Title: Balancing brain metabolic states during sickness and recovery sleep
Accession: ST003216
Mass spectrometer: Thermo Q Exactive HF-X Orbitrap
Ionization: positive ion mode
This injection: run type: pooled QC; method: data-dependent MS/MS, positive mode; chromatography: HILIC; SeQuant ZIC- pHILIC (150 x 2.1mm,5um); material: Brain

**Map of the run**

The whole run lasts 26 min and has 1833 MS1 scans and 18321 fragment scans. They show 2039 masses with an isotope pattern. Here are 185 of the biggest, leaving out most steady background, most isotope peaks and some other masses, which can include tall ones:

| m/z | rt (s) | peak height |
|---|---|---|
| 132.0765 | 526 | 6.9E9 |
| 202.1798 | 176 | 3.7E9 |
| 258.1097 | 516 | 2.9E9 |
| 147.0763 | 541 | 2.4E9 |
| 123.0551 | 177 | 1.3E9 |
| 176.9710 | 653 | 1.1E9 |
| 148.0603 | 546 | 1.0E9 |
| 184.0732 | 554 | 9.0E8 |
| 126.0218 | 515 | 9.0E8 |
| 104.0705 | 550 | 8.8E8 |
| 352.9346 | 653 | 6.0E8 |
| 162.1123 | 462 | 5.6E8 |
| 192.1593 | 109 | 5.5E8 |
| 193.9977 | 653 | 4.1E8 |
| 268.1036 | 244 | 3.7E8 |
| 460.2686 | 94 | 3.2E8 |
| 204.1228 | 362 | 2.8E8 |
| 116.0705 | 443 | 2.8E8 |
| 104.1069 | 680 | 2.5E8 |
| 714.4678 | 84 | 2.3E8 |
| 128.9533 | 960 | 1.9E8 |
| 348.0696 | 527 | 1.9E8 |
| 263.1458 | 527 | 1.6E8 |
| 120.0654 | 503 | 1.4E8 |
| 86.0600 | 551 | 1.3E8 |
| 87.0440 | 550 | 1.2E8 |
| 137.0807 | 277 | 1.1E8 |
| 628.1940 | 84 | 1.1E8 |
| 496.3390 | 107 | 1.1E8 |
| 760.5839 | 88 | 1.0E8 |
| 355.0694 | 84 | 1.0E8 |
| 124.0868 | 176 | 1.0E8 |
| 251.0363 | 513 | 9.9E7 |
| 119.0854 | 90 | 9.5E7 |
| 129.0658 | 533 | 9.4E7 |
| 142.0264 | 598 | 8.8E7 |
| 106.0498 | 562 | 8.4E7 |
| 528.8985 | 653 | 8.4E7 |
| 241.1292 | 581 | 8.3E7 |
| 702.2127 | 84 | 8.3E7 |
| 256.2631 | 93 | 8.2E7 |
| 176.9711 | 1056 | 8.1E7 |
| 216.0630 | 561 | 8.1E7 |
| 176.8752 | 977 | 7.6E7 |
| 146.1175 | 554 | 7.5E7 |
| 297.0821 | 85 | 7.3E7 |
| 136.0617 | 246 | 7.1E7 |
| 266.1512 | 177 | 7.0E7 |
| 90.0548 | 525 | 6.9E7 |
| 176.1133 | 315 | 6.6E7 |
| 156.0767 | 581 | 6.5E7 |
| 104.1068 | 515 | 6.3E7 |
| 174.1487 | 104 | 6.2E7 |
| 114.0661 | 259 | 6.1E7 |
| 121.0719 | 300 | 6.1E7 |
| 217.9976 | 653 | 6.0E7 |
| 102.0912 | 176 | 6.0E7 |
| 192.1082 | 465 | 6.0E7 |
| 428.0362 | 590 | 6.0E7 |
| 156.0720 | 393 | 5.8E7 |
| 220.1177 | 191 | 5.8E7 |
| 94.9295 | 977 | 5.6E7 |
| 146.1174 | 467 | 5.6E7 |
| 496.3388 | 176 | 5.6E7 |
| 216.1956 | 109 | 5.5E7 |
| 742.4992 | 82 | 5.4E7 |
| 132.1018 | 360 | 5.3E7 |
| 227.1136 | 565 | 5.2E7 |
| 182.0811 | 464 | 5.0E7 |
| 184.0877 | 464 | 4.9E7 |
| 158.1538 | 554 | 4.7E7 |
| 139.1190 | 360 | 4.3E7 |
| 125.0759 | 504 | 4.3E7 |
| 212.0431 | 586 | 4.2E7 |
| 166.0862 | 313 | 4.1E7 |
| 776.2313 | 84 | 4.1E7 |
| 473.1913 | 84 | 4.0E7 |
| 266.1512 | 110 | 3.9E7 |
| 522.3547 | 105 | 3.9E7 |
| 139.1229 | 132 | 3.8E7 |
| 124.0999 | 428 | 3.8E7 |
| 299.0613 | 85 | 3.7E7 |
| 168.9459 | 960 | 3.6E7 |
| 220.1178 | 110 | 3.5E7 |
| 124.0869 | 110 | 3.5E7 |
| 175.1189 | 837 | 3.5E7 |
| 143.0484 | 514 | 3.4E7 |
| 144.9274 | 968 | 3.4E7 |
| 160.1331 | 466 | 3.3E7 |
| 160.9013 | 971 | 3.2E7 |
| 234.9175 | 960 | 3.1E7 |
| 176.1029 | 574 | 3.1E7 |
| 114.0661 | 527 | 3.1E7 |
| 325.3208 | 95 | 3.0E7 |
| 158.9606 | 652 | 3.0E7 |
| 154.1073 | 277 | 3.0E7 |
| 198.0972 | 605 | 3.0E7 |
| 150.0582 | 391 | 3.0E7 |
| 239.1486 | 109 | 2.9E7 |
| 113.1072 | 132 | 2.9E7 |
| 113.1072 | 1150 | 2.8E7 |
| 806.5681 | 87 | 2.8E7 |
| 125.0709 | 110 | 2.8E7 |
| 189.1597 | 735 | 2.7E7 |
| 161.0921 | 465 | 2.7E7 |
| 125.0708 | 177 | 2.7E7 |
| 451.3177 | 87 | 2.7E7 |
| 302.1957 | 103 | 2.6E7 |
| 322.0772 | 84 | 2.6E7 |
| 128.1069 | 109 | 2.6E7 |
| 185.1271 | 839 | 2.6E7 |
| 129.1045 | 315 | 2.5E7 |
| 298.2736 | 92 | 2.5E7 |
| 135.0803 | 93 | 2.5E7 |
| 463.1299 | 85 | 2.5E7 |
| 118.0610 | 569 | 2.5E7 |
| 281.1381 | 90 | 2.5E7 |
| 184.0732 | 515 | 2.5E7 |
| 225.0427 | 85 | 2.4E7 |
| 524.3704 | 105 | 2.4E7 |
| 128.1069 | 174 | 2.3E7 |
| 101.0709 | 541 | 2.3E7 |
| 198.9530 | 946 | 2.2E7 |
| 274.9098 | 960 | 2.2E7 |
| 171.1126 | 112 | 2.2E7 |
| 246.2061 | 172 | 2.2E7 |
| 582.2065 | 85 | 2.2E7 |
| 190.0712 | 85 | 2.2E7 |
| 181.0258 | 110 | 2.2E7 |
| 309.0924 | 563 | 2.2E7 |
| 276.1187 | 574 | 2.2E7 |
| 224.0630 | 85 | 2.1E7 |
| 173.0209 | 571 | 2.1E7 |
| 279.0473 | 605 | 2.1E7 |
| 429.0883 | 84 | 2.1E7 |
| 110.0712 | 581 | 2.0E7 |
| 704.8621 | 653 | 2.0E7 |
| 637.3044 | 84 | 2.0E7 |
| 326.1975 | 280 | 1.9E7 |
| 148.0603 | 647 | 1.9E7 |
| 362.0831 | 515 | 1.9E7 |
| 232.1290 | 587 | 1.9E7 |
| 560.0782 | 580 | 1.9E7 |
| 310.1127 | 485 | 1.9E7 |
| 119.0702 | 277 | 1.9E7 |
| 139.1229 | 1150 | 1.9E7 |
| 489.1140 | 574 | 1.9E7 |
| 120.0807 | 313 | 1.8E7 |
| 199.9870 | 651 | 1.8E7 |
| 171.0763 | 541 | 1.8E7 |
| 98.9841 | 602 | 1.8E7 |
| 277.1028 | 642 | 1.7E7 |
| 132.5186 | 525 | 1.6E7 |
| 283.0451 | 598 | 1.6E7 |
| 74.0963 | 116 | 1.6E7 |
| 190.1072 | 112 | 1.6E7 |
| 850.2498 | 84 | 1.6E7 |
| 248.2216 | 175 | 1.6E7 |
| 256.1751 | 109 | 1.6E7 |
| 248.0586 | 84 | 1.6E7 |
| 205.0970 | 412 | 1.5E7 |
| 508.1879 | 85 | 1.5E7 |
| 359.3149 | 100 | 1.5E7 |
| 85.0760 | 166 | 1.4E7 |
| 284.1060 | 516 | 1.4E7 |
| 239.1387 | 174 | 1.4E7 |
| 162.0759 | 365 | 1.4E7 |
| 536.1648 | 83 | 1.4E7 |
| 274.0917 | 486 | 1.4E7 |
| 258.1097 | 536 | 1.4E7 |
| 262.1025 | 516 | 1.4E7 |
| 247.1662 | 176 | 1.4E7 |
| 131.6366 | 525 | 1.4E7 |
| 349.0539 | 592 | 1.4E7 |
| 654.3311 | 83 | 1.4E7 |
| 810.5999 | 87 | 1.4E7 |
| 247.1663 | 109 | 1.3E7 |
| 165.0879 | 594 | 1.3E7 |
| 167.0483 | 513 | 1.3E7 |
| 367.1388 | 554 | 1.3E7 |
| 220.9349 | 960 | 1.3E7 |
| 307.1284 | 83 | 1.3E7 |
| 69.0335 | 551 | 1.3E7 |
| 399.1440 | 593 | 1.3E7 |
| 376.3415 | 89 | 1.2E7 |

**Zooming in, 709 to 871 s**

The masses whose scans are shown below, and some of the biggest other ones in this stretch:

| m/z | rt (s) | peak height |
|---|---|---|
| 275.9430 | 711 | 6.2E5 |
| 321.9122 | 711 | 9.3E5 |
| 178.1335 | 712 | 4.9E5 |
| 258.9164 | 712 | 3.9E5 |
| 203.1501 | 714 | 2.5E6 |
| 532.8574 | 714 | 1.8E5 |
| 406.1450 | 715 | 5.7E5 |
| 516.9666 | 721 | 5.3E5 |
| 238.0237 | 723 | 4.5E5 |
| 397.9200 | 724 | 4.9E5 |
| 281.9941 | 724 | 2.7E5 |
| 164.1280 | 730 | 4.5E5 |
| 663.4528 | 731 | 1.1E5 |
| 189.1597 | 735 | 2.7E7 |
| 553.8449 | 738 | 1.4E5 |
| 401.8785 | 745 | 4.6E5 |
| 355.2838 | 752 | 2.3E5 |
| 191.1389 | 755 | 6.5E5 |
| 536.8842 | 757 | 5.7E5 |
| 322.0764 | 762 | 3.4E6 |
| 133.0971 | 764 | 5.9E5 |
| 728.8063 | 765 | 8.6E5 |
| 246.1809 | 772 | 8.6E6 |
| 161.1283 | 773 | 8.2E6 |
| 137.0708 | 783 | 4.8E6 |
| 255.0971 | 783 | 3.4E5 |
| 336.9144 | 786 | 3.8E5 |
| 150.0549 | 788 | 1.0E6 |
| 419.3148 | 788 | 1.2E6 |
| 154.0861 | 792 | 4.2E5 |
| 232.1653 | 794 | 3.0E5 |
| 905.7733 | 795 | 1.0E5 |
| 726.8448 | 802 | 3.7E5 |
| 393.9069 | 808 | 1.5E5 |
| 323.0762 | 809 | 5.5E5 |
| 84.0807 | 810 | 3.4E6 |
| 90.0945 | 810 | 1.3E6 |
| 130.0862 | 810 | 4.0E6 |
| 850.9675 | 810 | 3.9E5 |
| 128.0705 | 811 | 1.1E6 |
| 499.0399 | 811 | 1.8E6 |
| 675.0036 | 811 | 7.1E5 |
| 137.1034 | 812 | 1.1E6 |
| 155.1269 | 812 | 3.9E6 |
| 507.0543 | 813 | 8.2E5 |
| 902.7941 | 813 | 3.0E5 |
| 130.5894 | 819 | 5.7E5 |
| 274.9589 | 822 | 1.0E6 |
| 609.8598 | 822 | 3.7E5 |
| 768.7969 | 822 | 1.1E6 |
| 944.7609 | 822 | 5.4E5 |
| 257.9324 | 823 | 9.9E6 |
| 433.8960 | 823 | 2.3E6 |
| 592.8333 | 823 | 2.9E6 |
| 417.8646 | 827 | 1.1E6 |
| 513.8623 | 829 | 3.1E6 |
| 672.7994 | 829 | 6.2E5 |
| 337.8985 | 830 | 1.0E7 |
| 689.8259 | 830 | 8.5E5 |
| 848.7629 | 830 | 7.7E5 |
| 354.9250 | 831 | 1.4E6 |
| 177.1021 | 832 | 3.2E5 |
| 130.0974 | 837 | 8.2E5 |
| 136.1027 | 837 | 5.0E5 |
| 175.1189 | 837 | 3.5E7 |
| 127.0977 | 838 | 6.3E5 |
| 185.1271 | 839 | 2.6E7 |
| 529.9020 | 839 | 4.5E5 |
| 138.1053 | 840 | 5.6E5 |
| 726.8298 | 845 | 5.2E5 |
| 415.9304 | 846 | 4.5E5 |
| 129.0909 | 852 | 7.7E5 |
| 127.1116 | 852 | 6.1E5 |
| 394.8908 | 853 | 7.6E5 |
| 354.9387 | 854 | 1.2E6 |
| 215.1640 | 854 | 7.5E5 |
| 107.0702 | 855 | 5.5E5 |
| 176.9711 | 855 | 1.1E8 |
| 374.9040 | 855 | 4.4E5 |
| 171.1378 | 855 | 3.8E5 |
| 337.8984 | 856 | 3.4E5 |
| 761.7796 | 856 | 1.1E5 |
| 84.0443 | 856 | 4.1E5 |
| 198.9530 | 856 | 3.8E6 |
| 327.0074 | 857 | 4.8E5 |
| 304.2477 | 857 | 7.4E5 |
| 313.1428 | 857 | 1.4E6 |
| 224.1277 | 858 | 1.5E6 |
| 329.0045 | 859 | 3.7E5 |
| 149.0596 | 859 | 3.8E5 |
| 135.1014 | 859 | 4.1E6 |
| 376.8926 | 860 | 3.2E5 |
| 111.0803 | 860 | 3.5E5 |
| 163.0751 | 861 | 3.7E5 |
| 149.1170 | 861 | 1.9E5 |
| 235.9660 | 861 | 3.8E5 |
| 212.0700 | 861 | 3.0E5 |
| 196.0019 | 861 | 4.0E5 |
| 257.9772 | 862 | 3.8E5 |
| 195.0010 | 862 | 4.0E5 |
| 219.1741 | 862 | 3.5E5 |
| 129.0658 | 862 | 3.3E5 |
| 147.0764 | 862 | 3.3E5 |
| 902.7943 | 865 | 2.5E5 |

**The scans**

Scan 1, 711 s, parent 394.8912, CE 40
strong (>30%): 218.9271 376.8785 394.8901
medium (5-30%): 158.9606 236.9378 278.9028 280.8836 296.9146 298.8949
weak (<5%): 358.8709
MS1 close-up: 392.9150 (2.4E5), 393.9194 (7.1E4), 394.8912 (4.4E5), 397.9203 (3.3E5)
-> Likely inorganic or metal-containing ion.

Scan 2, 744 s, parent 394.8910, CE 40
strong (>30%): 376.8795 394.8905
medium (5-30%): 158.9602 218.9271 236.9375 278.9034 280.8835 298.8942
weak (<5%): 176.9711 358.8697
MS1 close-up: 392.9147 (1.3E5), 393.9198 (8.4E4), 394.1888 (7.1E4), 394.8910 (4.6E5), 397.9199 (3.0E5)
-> Likely inorganic or metal-containing ion.

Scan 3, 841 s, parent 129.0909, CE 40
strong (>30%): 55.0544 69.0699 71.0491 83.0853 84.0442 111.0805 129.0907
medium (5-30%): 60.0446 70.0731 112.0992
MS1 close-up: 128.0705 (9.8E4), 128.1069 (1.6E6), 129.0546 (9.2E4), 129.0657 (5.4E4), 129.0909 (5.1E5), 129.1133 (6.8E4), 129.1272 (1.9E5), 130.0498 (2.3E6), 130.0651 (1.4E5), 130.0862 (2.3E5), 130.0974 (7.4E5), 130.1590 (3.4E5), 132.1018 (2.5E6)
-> Mass differences fit H2O to 111.0805, CH2O2 to 83.0853, C2H4O2 to 69.0699. By mass alone: 111.0805 C7H11O+, 84.0442 C4H6NO+, 83.0853 C6H11+, 71.0491 C4H7O+, 69.0699 C5H9+, 60.0446 C2H6NO+, 55.0544 C4H7+. Possible markers: 84.0442 (glutamate or glutamine fragment). No confident formula. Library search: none.

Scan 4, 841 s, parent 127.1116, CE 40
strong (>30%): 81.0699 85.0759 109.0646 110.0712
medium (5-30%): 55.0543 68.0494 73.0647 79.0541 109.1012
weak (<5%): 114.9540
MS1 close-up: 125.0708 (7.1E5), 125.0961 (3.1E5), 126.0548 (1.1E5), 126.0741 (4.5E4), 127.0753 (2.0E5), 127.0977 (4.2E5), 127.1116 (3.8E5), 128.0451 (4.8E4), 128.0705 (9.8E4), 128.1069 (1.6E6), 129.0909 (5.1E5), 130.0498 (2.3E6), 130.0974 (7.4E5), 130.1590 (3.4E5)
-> C8H15O+; most likely C8H14O as [M+H]+. No structure assigned. The spectrum may be mixed.

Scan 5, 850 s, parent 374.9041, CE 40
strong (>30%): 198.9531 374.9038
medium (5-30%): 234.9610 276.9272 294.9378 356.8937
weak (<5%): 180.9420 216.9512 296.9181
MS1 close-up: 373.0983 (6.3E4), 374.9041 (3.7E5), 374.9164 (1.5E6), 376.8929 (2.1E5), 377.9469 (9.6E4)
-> Likely inorganic or metal-containing ion. The spectrum may be mixed.

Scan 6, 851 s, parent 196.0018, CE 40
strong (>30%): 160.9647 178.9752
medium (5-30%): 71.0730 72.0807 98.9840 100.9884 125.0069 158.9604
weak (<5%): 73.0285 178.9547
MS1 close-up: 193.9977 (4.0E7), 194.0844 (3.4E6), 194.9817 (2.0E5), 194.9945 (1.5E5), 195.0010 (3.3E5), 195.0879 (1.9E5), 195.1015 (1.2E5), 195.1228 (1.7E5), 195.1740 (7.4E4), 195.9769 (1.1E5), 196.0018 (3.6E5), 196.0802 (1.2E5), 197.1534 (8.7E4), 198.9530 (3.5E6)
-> Likely inorganic or metal-containing ion.

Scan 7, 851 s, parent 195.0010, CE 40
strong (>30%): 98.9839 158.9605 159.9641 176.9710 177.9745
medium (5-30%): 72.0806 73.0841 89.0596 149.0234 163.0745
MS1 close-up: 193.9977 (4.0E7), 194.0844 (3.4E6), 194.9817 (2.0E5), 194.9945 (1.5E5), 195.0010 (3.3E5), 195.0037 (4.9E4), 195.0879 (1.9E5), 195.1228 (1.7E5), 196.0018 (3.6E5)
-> Composition CH10NO6P2+; not identified further. The selected precursor is its M+1 isotope peak. The spectrum may be mixed.

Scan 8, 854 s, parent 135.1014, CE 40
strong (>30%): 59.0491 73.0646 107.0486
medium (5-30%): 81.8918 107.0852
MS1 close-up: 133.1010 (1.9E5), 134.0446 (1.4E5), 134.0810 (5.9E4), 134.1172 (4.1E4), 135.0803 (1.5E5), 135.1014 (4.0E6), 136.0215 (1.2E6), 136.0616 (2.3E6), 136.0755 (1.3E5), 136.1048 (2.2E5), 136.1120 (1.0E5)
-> C6H15O3+; most likely C6H14O3 as [M+H]+. No structure assigned.
Annotated peaks: 59.0491 C3H7O+ loss of C3H8O2; 73.0646 C4H9O+ loss of C2H6O2
Candidates for C6H14O3 [M+H]+, with the chance of each: 1,2,6-Hexanetriol, OCCCCC(O)CO (0.37); Diglyme, COCCOCCOC (0.27); 1-(1-hydroxypropan-2-yloxy)propan-1-ol, CCC(O)OC(C)CO (0.04); not listed (0.32)

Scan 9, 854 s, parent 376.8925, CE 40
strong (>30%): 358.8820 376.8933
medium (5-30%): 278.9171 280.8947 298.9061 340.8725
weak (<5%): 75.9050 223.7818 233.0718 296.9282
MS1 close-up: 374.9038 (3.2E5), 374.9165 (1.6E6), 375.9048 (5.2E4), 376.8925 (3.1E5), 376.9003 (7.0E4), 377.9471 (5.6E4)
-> Likely inorganic or metal-containing ion.

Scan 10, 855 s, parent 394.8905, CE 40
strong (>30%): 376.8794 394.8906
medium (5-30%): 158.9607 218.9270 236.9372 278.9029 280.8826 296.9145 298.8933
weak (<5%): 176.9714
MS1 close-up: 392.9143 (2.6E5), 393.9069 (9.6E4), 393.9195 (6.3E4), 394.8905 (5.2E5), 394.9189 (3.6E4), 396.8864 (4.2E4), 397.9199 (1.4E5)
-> Likely inorganic or metal-containing ion.

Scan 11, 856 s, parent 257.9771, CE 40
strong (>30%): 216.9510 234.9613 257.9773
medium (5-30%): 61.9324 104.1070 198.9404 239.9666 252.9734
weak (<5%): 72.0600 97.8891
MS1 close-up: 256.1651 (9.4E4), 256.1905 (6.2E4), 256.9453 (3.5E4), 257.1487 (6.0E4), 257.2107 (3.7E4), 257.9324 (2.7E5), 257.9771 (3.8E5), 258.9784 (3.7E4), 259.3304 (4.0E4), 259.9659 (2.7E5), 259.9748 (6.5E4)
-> Likely inorganic or metal-containing ion.

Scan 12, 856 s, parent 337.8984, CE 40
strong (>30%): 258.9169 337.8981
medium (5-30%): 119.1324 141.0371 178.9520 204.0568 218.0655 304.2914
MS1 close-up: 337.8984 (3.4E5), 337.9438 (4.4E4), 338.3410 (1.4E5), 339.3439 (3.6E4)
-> Likely inorganic or metal-containing ion. A better scan would help confirm this.

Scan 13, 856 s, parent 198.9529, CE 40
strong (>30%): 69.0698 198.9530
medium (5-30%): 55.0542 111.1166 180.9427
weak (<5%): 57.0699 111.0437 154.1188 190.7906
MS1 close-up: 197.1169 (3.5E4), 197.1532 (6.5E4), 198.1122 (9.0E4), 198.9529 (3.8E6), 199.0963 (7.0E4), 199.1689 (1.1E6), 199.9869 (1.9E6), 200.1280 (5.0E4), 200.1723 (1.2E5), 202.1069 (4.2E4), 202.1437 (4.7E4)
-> Composition CH6NaO6P2+; not identified further.

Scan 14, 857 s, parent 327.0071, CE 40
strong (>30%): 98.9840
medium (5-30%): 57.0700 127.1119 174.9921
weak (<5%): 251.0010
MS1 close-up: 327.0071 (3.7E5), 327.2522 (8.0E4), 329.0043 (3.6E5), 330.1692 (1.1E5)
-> Tentative composition C9H19Cl3O4P+.
Annotated peaks: 57.0700 C4H9+; 127.1119 C8H15O+

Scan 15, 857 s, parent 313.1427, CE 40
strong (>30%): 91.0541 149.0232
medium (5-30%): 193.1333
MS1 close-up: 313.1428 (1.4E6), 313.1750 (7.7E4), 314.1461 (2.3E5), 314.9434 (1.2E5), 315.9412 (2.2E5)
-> [M+H]+ of C19H20O4; probably Benzyl butyl phthalate, CCCCOC(=O)c1ccccc1C(=O)OCc1ccccc1 or a near isomer.
Annotated peaks: 91.0541 C7H7+; 149.0232 C8H5O3+

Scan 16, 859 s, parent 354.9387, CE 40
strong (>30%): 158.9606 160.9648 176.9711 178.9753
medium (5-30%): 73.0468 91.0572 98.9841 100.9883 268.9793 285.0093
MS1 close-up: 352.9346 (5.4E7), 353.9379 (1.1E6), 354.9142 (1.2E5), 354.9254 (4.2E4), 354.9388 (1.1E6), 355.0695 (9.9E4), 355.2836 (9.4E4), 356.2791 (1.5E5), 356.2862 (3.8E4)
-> Likely inorganic or metal-containing ion.

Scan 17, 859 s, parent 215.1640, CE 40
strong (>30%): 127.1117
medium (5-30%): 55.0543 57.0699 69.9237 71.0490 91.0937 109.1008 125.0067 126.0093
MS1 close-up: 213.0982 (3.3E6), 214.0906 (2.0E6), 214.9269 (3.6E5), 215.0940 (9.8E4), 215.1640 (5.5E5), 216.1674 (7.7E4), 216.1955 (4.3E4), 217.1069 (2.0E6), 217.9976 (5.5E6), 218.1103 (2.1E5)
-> C12H23O3+; most likely C12H22O3 as [M+H]+. No structure assigned.
Annotated peaks: 55.0543 C4H7+; 57.0699 C4H9+; 71.0490 C4H7O+; 109.1008 C8H13+; 127.1117 C8H15O+ loss of C4H8O2

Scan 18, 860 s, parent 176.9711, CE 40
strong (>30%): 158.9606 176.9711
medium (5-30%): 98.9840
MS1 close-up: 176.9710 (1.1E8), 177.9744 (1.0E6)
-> Tentatively Medronic acid, O=P(O)(O)CP(=O)(O)O (CH6O6P2, [M+H]+).
Annotated peaks: 158.9606 CH5O5P2+ loss of H2O; 176.9711 precursor
Candidates for CH6O6P2 [M+H]+, with the chance of each: Medronic acid, O=P(O)(O)CP(=O)(O)O (0.51); not listed (0.49)

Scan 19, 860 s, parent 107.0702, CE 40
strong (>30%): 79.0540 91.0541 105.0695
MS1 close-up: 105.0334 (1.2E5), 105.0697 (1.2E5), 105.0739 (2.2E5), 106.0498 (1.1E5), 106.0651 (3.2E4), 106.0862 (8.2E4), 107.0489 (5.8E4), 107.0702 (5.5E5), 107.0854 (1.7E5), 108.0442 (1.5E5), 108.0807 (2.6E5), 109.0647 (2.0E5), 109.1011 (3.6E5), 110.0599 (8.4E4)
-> C4H11O3+; most likely C4H10O3 as [M+H]+. No structure assigned. Some main peaks are unassigned, so the spectrum may be mixed.

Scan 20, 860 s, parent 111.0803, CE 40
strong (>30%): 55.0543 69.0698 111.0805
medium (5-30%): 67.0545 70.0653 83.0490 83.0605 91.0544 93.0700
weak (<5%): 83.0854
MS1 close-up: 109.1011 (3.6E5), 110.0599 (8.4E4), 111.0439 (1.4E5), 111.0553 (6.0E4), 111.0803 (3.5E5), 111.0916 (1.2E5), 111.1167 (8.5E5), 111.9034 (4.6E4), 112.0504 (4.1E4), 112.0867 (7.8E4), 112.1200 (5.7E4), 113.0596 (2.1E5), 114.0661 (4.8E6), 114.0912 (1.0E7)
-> Mass differences fit C2H2O to 69.0698. By mass alone: 93.0700 C7H9+, 83.0605 C4H7N2+, 83.0490 C5H7O+, 70.0653 C4H8N+, 69.0698 C5H9+, 67.0545 C5H7+, 55.0543 C4H7+. No confident formula. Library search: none. The spectrum may be mixed.

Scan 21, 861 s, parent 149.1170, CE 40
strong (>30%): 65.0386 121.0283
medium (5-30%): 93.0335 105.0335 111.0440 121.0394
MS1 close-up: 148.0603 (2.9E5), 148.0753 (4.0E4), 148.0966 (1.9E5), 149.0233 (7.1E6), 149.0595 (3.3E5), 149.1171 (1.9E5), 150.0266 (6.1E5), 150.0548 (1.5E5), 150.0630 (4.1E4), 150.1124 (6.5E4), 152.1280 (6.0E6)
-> Tentative composition C7H17O3+. The spectrum may be mixed.

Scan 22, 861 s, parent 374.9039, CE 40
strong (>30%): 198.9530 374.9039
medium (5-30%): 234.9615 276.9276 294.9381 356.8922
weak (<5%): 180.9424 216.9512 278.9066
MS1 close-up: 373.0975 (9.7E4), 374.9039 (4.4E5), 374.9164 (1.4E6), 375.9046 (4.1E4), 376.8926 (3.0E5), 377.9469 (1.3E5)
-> Likely inorganic or metal-containing ion. The spectrum may be mixed.

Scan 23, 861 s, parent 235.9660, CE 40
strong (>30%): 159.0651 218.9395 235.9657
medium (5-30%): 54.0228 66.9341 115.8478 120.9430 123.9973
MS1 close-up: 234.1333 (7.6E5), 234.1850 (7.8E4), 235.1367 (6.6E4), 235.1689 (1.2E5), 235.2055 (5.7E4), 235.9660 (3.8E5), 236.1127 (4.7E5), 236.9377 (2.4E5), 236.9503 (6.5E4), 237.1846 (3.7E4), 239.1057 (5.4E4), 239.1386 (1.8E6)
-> Likely inorganic or metal-containing ion. A better scan would help confirm this. The spectrum may be mixed.

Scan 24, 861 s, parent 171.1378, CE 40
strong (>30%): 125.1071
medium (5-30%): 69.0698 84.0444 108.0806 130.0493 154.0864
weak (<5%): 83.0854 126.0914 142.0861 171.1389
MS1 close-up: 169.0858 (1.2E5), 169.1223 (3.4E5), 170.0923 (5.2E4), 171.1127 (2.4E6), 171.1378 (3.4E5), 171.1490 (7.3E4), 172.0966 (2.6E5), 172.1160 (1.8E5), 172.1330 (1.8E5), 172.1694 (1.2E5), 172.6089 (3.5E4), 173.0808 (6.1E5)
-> Tentative composition C10H19O2+. The spectrum may be mixed.

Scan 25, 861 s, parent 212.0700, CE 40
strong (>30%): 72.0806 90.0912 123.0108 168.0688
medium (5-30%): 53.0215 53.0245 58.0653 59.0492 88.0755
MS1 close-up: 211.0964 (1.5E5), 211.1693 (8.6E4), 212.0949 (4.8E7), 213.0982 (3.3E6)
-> By mass alone: 90.0912 C4H12NO+, 88.0755 C4H10NO+, 72.0806 C4H10N+, 59.0492 C3H7O+, 58.0653 C3H8N+. No confident formula. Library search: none. The spectrum may be mixed.

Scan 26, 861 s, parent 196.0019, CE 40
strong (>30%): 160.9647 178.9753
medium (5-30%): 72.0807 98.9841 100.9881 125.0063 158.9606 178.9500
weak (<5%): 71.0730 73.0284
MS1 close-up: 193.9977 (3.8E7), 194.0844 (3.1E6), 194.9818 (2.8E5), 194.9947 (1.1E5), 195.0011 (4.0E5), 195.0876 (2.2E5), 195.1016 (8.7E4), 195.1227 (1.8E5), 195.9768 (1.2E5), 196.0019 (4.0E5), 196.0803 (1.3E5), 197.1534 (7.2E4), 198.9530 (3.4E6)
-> Likely inorganic or metal-containing ion.

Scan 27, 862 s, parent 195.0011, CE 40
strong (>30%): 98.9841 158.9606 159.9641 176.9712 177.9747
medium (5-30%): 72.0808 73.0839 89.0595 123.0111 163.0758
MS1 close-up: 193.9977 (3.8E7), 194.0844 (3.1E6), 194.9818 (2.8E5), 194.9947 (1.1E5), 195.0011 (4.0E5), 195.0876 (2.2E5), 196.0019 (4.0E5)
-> Composition CH10NO6P2+; not identified further. The selected precursor is its M+1 isotope peak. The spectrum may be mixed.

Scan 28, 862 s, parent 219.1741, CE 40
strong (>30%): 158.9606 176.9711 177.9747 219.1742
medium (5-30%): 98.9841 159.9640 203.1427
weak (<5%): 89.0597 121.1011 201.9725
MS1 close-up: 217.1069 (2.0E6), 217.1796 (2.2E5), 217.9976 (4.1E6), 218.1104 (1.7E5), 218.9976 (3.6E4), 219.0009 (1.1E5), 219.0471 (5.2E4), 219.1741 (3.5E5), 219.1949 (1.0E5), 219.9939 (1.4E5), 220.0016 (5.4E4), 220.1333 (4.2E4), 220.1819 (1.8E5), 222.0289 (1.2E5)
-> Tentative composition C15H23O+. Some main peaks are unassigned, so the spectrum may be mixed.

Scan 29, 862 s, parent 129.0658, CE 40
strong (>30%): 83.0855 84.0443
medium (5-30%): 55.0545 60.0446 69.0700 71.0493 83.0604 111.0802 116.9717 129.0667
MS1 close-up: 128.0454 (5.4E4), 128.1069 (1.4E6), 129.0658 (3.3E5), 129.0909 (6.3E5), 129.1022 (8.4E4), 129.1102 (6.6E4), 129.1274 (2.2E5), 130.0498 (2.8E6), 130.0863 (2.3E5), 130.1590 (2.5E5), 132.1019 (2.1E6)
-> [M+H-H2O]+ of C5H10N2O3; a weak lead is Glutamine, NC(=O)CCC(N)C(=O)O or something close to it. The spectrum may be mixed.
Annotated peaks: 55.0545 C4H7+ loss of CH2N2O2; 60.0446 C2H6NO+ loss of C3H3NO; 71.0493 C4H7O+ loss of CH2N2O; 83.0604 C4H7N2+ loss of CH2O2; 84.0443 C4H6NO+ loss of CH3NO; 129.0667 precursor
Candidates, with the chance of each: Glutamine, NC(=O)CCC(N)C(=O)O as [M+H-H2O]+ (0.24); pyroglutamine, NC1CCC(=O)NC1=O as [M+H]+ (0.09); not listed (0.67)

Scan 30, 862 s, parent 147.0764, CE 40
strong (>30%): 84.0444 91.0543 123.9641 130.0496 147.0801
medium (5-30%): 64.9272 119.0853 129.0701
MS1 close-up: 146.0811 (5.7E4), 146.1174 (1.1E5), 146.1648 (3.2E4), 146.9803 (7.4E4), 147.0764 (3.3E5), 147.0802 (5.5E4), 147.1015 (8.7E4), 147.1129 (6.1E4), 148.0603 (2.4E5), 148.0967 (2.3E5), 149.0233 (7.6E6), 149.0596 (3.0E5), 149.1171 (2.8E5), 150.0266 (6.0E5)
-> Mass differences fit NH3 to 130.0496. By mass alone: 130.0496 C5H8NO3+, 84.0444 C4H6NO+. Possible markers: 84.0444 (glutamate or glutamine fragment). No confident formula. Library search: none.

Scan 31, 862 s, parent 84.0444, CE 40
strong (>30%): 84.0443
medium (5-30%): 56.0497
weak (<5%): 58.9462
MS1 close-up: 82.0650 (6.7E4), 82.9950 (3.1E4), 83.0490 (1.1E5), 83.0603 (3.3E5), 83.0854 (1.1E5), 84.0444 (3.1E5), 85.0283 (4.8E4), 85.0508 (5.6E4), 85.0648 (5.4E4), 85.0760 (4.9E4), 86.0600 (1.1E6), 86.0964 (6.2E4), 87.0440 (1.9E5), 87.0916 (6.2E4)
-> C4H6NO+; most likely C4H5NO as [M+H]+. No structure assigned. A better scan would help confirm this.
Annotated peaks: 56.0497 C3H6N+ loss of CO; 84.0443 precursor
Candidates for C4H5NO [M+H]+, with the chance of each: 3-methylideneazetidin-2-one, C=C1CNC1=O (0.06); allyl isocyanate, C=CCN=C=O (0.04); not listed (0.90)

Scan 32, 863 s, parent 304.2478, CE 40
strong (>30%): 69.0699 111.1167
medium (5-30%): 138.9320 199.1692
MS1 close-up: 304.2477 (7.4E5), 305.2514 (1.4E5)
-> [M+NH4]+ of C16H30O4; probably 2,2,4-Trimethyl-1,3-pentadienol diisobutyrate, CC(C)C(=O)OCC(C)(C)C(OC(=O)C(C)C)C(C)C or a near isomer.
Annotated peaks: 69.0699 C5H9+; 111.1167 C8H15+; 199.1692 C12H23O2+
Candidates for C16H30O4 [M+NH4]+, with the chance of each: 2,2,4-Trimethyl-1,3-pentadienol diisobutyrate, CC(C)C(=O)OCC(C)(C)C(OC(=O)C(C)C)C(C)C (0.45); not listed (0.55)

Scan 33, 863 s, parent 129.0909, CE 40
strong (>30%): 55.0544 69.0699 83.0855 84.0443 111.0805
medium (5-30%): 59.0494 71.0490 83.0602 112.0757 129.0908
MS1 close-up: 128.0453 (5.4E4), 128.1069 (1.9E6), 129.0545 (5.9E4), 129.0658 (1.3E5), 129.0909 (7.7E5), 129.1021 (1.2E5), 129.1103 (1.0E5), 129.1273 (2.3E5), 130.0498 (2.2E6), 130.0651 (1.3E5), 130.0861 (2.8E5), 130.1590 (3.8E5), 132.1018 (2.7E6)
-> C7H13O2+; most likely C7H12O2 as [M+H]+. No structure assigned.
Annotated peaks: 55.0544 C4H7+ loss of C3H6O2; 59.0494 C3H7O+ loss of C4H6O; 69.0699 C5H9+ loss of C2H4O2; 71.0490 C4H7O+ loss of C3H6O; 83.0855 C6H11+ loss of CH2O2; 111.0805 C7H11O+ loss of H2O; 129.0908 precursor

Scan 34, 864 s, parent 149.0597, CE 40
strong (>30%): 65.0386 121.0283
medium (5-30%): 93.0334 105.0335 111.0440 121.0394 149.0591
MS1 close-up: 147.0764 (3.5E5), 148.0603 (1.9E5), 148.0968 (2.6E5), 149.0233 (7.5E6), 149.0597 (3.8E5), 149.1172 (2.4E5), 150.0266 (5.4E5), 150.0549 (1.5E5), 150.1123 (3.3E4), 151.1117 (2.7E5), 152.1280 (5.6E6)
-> Composition C9H9O2+; not identified further.
Annotated peaks: 65.0386 C5H5+ loss of C4H4O2; 93.0334 C6H5O+ loss of C3H4O; 105.0335 C7H5O+ loss of C2H4O; 111.0440 C6H7O2+ loss of C3H2; 121.0283 C7H5O2+ loss of C2H4; 149.0591 precursor
Candidates for C9H10O3 [M+H-H2O]+, with the chance of each: Ethyl salicylate, CCOC(=O)c1ccccc1O (0.20); 2-Ethoxybenzoic acid, CCOc1ccccc1C(=O)O (0.03); not listed (0.77)

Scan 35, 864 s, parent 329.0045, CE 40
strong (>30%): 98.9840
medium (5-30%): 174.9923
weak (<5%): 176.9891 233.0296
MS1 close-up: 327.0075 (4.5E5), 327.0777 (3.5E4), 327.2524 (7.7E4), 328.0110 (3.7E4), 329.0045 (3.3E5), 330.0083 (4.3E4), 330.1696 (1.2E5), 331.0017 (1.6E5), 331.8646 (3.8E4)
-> Tentative composition C9H19Cl3O4P+. The selected precursor is its M+2 isotope peak.

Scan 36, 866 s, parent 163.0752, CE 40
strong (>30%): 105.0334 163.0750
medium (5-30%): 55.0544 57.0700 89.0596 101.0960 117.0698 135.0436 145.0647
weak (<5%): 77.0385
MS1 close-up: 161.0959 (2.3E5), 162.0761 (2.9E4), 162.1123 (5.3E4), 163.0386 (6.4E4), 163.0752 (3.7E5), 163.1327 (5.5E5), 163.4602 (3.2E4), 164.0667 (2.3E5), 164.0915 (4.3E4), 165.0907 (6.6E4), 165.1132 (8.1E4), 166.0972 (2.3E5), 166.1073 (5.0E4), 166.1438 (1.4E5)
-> Composition C10H11O2+; not identified further.
Annotated peaks: 55.0544 C4H7+; 77.0385 C6H5+ loss of C4H6O2; 105.0334 C7H5O+ loss of C3H6O; 117.0698 C9H9+ loss of CH2O2; 135.0436 C8H7O2+ loss of C2H4; 145.0647 C10H9O+ loss of H2O; 163.0750 precursor
Candidates for C10H10O2 [M+H]+, with the chance of each: Benzoylacetone, CC(=O)CC(=O)c1ccccc1 (0.18); not listed (0.82)

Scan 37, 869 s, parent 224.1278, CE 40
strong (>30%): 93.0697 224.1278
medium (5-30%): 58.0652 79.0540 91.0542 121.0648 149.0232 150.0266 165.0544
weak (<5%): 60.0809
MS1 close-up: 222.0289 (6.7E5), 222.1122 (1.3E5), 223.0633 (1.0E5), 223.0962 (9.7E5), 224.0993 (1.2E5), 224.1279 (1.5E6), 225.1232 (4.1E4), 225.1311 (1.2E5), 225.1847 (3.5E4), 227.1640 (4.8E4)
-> Composition C12H18NO3+; not identified further.
Annotated peaks: 58.0652 C3H8N+; 60.0809 C3H10N+; 79.0540 C6H7+; 91.0542 C7H7+; 93.0697 C7H9+; 121.0648 C8H9O+; 165.0544 C9H9O3+ loss of C3H9N; 224.1278 precursor
Candidates for C12H18NO3 [M]+, with the chance of each: tyrosine betaine, C[N+](C)(C)C(Cc1ccc(O)cc1)C(=O)O (0.10); C[N+](C)(C)CC(OC(=O)O)c1ccccc1 (in silico) (0.05); not listed (0.85)

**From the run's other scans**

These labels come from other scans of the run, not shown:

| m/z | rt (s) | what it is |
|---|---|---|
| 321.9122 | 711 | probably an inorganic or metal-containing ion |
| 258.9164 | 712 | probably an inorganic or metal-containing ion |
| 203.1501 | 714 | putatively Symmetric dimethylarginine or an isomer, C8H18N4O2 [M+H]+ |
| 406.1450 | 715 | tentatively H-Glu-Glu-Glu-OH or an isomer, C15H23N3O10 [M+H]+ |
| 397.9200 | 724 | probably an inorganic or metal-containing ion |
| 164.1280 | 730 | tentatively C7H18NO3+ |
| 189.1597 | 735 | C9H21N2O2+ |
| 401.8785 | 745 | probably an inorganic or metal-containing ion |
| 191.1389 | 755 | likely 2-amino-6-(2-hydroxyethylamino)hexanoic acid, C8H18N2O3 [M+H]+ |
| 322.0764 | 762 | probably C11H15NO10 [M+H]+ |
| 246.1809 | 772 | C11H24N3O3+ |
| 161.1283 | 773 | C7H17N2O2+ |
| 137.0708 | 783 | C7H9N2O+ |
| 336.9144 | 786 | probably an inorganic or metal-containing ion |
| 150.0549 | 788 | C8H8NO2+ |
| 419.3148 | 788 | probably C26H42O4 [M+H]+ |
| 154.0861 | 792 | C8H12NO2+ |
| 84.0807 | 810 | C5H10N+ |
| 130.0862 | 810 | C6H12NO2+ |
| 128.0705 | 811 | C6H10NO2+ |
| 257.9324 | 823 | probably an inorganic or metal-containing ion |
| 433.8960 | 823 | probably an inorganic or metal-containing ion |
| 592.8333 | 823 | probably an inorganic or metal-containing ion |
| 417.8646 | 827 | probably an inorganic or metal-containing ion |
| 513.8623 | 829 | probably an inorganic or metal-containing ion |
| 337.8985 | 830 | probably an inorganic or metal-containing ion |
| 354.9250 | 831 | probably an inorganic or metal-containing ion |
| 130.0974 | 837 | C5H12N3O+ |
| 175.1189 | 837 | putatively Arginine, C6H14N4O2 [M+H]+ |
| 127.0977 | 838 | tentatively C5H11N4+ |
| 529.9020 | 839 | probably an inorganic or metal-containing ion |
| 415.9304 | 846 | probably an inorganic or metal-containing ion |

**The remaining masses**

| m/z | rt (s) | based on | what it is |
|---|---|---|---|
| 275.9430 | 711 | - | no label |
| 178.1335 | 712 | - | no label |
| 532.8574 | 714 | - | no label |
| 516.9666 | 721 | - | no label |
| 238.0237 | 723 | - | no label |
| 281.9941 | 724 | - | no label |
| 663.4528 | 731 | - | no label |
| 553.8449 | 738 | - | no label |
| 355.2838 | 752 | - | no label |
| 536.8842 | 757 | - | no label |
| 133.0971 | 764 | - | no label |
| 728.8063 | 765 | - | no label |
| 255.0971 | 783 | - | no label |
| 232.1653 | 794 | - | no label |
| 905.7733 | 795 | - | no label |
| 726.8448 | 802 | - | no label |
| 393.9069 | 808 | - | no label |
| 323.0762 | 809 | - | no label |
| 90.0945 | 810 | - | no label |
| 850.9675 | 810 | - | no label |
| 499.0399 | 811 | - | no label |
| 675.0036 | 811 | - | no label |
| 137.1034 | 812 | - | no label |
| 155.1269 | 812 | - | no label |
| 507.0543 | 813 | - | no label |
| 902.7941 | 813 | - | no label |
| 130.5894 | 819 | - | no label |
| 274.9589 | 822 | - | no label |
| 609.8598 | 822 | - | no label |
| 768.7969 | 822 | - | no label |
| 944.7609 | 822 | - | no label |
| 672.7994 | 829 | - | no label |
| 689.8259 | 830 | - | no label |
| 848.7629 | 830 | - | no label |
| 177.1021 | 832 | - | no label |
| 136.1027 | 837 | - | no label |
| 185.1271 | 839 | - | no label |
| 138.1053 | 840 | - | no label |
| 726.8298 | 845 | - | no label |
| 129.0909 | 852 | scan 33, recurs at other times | probably C7H12O2 [M+H]+ (perhaps background, or a peak's tail) |
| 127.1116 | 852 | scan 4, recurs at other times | probably C8H14O [M+H]+ (the spectrum may be mixed) (perhaps background, or a peak's tail) |
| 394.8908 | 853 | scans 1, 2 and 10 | probably an inorganic or metal-containing ion |
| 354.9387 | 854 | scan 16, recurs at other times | probably an inorganic or metal-containing ion (perhaps background, or a peak's tail) |
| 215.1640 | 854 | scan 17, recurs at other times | probably C12H22O3 [M+H]+ (perhaps background, or a peak's tail) |
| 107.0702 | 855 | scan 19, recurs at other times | probably C4H10O3 [M+H]+ (the spectrum may be mixed) (perhaps background, or a peak's tail) |
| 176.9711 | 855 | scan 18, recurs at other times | tentatively Medronic acid, CH6O6P2 [M+H]+ (perhaps background, or a peak's tail) |
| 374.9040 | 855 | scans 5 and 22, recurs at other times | probably an inorganic or metal-containing ion (perhaps background, or a peak's tail) |
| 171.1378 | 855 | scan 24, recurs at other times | tentatively C10H19O2+ (the spectrum may be mixed) (perhaps background, or a peak's tail) |
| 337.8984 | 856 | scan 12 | probably an inorganic or metal-containing ion |
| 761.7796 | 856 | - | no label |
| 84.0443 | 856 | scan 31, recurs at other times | probably C4H5NO [M+H]+ (perhaps background, or a peak's tail) |
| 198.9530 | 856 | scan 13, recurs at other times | probably CH6NaO6P2+ (perhaps background, or a peak's tail) |
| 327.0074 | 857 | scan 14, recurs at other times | tentatively C9H19Cl3O4P+ (perhaps background, or a peak's tail) |
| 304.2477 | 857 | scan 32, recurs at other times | likely 2,2,4-Trimethyl-1,3-pentadienol diisobutyrate or an isomer, C16H30O4 [M+NH4]+, usually a lab contaminant (perhaps background, or a peak's tail) |
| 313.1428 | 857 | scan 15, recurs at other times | likely Benzyl butyl phthalate or an isomer, C19H20O4 [M+H]+, usually a lab contaminant (perhaps background, or a peak's tail) |
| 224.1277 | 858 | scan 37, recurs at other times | C12H18NO3+ (perhaps background, or a peak's tail) |
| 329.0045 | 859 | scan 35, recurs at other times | perhaps an isotope peak of C9H19Cl3O4P+ (perhaps background, or a peak's tail) |
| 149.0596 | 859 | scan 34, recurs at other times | C9H9O2+ (perhaps background, or a peak's tail) |
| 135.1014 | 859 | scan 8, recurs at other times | probably C6H14O3 [M+H]+ (perhaps background, or a peak's tail) |
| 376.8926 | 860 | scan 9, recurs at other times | probably an inorganic or metal-containing ion (perhaps background, or a peak's tail) |
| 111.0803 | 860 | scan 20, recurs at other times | no label (perhaps background, or a peak's tail) |
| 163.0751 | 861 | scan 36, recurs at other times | C10H11O2+ (perhaps background, or a peak's tail) |
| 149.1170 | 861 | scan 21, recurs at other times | tentatively C7H17O3+ (the spectrum may be mixed) (perhaps background, or a peak's tail) |
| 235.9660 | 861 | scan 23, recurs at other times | probably an inorganic or metal-containing ion (perhaps background, or a peak's tail) |
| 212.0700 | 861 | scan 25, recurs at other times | no label (perhaps background, or a peak's tail) |
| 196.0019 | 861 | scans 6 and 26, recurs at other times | probably an inorganic or metal-containing ion (perhaps background, or a peak's tail) |
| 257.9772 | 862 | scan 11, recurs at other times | probably an inorganic or metal-containing ion (perhaps background, or a peak's tail) |
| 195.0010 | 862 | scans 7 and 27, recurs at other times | perhaps an isotope peak of CH10NO6P2+ (perhaps background, or a peak's tail) |
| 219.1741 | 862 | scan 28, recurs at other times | tentatively C15H23O+ (the spectrum may be mixed) (perhaps background, or a peak's tail) |
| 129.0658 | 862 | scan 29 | tentatively Glutamine or an isomer, C5H10N2O3 [M+H-H2O]+ (the spectrum may be mixed) |
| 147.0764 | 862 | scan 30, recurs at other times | no label (perhaps background, or a peak's tail) |
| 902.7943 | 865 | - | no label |